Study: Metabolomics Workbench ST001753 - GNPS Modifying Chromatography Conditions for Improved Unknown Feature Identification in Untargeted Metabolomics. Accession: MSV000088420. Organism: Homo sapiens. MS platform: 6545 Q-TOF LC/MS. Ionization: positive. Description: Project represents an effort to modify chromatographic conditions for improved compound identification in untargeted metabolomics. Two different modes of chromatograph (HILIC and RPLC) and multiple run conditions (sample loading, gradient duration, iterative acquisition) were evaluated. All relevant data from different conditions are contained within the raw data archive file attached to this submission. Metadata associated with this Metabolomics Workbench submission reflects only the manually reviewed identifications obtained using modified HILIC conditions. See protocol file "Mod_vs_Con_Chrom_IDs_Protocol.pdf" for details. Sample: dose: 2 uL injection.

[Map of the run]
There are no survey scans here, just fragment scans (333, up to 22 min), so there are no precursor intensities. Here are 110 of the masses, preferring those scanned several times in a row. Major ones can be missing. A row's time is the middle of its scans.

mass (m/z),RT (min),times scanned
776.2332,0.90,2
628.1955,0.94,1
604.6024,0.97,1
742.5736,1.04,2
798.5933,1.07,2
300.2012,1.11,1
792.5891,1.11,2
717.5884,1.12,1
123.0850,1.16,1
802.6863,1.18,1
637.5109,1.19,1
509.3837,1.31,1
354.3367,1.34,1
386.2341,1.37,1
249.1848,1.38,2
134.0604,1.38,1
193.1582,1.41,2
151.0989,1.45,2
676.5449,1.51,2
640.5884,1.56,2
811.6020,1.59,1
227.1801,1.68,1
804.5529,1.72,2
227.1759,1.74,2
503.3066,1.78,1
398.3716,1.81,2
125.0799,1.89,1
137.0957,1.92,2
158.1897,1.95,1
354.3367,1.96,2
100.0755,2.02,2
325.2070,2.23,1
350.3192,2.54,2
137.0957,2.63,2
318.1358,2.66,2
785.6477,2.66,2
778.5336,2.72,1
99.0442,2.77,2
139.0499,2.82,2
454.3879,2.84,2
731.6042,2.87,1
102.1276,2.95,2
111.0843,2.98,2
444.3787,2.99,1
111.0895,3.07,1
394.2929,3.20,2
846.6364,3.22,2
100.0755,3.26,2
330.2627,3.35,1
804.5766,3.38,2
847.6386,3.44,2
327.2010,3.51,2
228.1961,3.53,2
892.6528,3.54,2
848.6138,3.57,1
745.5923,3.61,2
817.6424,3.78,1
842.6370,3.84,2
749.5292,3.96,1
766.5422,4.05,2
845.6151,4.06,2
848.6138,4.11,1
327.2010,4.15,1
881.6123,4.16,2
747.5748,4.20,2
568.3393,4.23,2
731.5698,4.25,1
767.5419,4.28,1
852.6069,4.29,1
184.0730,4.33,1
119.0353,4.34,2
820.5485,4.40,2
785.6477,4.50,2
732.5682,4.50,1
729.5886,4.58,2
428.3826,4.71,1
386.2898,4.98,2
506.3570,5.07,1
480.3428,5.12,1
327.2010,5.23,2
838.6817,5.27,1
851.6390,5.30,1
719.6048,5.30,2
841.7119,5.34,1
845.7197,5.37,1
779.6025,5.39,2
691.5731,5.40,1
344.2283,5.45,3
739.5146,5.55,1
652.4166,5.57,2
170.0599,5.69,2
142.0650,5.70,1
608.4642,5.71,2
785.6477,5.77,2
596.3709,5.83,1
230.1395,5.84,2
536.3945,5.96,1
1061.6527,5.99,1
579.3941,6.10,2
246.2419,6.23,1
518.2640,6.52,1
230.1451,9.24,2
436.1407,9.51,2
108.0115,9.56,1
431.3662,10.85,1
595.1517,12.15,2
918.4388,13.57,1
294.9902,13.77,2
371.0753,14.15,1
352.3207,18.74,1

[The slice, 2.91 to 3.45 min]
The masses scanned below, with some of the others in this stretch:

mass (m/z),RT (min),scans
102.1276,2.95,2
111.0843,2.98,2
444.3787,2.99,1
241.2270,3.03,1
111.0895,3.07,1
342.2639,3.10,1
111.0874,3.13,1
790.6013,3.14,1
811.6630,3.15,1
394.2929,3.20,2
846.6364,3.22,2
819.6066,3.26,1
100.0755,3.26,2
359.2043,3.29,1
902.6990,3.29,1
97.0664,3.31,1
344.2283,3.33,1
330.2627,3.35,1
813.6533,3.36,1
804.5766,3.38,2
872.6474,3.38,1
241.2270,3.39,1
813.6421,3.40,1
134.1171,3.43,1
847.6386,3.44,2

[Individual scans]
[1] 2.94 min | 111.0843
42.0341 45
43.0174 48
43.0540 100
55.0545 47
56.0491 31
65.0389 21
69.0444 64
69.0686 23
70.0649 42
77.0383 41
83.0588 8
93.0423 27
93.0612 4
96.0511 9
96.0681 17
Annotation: No formula scored well. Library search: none.

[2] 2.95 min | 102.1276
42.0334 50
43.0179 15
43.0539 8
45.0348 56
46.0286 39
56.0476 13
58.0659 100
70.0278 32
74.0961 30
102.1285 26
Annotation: C6H16N+; most likely C6H15N as [M+H]+. No structure assigned.

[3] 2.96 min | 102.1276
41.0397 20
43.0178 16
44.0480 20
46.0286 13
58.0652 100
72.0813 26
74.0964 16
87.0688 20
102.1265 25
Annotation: Tentatively Triethylamine, CCN(CC)CC (C6H15N, [M+H]+). Class: Organonitrogen compounds.
Possible structures for C6H15N [M+H]+ (probability): Triethylamine, CCN(CC)CC, p=0.56; not listed, p=0.44
Assigned peaks: 41.0397 = C3H5+; 58.0652 = C3H8N+ loss of C3H8; 72.0813 = C4H10N+ loss of C2H6; 74.0964 = C4H12N+ loss of C2H4; 102.1265 = precursor

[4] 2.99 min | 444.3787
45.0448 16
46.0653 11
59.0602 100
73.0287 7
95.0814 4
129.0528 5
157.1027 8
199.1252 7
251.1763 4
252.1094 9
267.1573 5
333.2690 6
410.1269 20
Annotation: Low-mass fragments fit 73.0287 C3H5O2+, 59.0602 C2H7N2+, 46.0653 C2H8N+. No formula scored well. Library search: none.

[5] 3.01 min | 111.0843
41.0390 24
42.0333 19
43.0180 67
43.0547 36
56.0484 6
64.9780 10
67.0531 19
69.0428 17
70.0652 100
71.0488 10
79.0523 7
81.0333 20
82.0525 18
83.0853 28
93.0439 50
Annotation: No formula scored well. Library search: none.

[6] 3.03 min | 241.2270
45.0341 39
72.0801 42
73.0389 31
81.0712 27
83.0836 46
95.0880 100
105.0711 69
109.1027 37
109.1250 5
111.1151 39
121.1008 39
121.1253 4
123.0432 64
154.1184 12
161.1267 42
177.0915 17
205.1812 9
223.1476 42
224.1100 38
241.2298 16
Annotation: Low-mass fragments fit 73.0389 C2H5N2O+, 72.0801 C4H10N+, 45.0341 C2H5O+. No formula scored well. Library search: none.

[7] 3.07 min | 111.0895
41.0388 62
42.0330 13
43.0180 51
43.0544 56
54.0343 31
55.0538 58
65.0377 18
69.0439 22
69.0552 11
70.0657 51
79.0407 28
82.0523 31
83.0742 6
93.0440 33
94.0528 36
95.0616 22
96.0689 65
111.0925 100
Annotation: Low-mass fragments fit 69.0439 C3H5N2+, 55.0538 C4H7+, 43.0544 C3H7+, 42.0330 C2H4N+. No formula scored well. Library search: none.

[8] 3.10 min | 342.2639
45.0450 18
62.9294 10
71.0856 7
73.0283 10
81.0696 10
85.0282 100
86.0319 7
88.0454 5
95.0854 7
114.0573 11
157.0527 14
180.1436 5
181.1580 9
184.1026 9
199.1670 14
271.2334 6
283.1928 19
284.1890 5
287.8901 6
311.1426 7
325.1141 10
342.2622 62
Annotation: Lipid: CAR 12:1 (C19H35NO4, [M+H]+). Double-bond position and branching are not determined.
Assigned peaks: 71.0856 = C5H11+; 73.0283 = C3H5O2+; 81.0696 = C6H9+; 85.0282 = C4H5O2+; 95.0854 = C7H11+; 181.1580 = C12H21O+; 342.2622 = precursor

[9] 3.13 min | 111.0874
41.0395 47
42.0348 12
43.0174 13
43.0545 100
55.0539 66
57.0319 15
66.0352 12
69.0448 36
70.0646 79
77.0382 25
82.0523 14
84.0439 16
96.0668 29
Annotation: No formula scored well. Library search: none.

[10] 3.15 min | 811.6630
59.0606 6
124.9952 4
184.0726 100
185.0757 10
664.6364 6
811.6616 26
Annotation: Tentatively the lipid SM 42:3;O2 (C47H91N2O6P, [M+H]+).
Assigned peaks: 59.0606 = C2H7N2+; 184.0726 = C5H15NO4P+; 664.6364 = C46H82NO+; 811.6616 = precursor

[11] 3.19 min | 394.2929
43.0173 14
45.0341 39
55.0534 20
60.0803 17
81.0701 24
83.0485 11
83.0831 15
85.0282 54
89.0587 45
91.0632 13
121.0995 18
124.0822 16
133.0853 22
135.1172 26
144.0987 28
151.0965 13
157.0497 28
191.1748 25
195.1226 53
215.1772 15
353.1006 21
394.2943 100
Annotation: Low-mass fragments fit 135.1172 C10H15+, 89.0587 C4H9O2+, 85.0282 C4H5O2+, 81.0701 C6H9+, 60.0803 C3H10N+, 55.0534 C4H7+, 45.0341 C2H5O+, 43.0173 C2H3O+. Often a marker: 89.0587 (polyethylene glycol unit), 85.0282 (the acylcarnitine marker); isomers are possible. No formula scored well. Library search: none.

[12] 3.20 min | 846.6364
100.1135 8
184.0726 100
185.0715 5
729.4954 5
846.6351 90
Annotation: Level 3: PC O-42:7 | C50H88NO7P | [M+H]+. Only the total of carbons and double bonds is known.
Assigned peaks: 184.0726 = C5H15NO4P+; 846.6351 = precursor

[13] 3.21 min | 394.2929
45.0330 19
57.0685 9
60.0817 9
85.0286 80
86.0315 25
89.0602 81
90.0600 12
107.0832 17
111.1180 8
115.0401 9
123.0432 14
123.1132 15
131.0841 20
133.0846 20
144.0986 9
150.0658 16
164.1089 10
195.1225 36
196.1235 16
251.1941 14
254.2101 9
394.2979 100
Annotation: Low-mass fragments fit 89.0602 C4H9O2+, 85.0286 C4H5O2+, 60.0817 C3H10N+, 45.0330 C2H5O+. Often a marker: 89.0602 (polyethylene glycol unit), 85.0286 (the acylcarnitine marker); isomers are possible. No formula scored well. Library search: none.

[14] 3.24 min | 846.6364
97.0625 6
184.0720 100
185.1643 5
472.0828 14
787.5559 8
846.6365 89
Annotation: Tentatively the lipid PC O-42:7 (C50H88NO7P, [M+H]+).
Assigned peaks: 184.0720 = C5H15NO4P+; 846.6365 = precursor

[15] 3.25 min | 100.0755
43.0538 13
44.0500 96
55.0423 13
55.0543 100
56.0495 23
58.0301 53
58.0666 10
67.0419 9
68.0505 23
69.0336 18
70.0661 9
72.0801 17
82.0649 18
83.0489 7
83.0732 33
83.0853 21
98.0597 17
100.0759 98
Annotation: C5H10NO+; most likely C5H9NO as [M+H]+. No structure assigned.
Assigned peaks: 43.0538 = C3H7+ loss of C2H3NO; 44.0500 = C2H6N+ loss of C3H4O; 55.0543 = C4H7+ loss of CH3NO; 56.0495 = C3H6N+ loss of C2H4O; 68.0505 = C4H6N+ loss of CH4O; 69.0336 = C4H5O+ loss of CH5N; 70.0661 = C4H8N+ loss of CH2O; 72.0801 = C4H10N+ loss of CO; 82.0649 = C5H8N+ loss of H2O; 83.0489 = C5H7O+ loss of NH3; 100.0759 = precursor

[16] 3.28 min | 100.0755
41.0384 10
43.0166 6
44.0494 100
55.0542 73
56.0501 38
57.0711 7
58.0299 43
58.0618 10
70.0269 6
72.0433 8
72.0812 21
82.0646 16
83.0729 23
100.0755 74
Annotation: C5H10NO+; most likely C5H9NO as [M+H]+. No structure assigned.
Assigned peaks: 41.0384 = C3H5+ loss of C2H5NO; 43.0166 = C2H3O+ loss of C3H7N; 44.0494 = C2H6N+ loss of C3H4O; 55.0542 = C4H7+ loss of CH3NO; 56.0501 = C3H6N+ loss of C2H4O; 72.0433 = C3H6NO+ loss of C2H4; 72.0812 = C4H10N+ loss of CO; 82.0646 = C5H8N+ loss of H2O; 100.0755 = precursor

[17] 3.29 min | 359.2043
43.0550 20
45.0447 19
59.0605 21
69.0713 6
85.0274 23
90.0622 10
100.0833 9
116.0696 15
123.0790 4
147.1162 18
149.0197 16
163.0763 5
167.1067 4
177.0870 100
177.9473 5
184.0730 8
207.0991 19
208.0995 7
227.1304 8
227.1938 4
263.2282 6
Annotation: Ion formula probably C14H27N6O5+.
Assigned peaks: 43.0550 = C3H7+; 59.0605 = C2H7N2+; 85.0274 = C4H5O2+; 116.0696 = C5H10NO2+; 163.0763 = C10H11O2+; 167.1067 = C10H15O2+; 207.0991 = C10H13N3O2+•; 227.1304 = C13H15N4+

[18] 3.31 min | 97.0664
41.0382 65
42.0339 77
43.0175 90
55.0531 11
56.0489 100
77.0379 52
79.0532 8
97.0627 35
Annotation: Low-mass fragments fit 43.0175 C2H3O+, 41.0382 C3H5+. No formula scored well. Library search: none.

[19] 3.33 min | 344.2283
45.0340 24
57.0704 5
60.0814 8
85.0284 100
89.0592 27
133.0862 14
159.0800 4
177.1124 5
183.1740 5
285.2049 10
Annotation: Low-mass fragments fit 89.0592 C4H9O2+, 85.0284 C4H5O2+, 60.0814 C3H10N+, 45.0340 C2H5O+. Often a marker: 89.0592 (polyethylene glycol unit), 85.0284 (the acylcarnitine marker); isomers are possible. No formula scored well. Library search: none.

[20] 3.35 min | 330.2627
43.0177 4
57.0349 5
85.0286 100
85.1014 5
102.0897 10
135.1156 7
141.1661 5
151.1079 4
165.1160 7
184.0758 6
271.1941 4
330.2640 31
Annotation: Low-mass fragments fit 85.0286 C4H5O2+. Candidate ion formulas, none certain: C18H36NO4+, score 0.47. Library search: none.

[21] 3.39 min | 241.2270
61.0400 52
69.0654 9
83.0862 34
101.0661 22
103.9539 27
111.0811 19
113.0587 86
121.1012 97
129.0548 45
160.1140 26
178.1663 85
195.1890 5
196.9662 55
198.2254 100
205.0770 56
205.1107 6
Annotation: Low-mass fragments fit 111.0811 C7H11O+, 83.0862 C6H11+. No formula scored well. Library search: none.

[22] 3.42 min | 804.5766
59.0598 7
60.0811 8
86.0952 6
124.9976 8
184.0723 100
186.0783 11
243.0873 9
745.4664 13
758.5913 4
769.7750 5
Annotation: Ion formula probably C43H83NO10P+.
Assigned peaks: 60.0811 = C3H10N+; 86.0952 = C5H12N+; 184.0723 = C5H15NO4P+; 243.0873 = C11H15O6+

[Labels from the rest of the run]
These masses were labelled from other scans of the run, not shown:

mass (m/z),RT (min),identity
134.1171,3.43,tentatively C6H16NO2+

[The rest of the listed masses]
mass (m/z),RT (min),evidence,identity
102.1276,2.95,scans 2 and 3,"tentatively Triethylamine, C6H15N [M+H]+, usually a lab contaminant"
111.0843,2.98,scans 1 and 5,no label
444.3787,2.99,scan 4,no label
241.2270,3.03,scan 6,no label
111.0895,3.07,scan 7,no label
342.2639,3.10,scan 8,"CAR 12:1, C19H35NO4 [M+H]+"
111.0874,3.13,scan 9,no label
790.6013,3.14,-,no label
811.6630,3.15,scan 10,"tentatively SM 42:3;O2, C47H91N2O6P [M+H]+"
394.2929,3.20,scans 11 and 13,no label
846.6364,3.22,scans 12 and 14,"PC O-42:7, C50H88NO7P [M+H]+"
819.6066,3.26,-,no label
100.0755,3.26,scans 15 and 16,probably C5H9NO [M+H]+
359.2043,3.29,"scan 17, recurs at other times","tentatively C14H27N6O5+ (perhaps background, or a peak's tail)"
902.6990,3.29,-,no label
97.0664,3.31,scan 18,no label
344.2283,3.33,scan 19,no label
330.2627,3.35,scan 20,no label
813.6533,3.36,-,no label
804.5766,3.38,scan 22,tentatively C43H83NO10P+
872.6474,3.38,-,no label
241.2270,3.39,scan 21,no label
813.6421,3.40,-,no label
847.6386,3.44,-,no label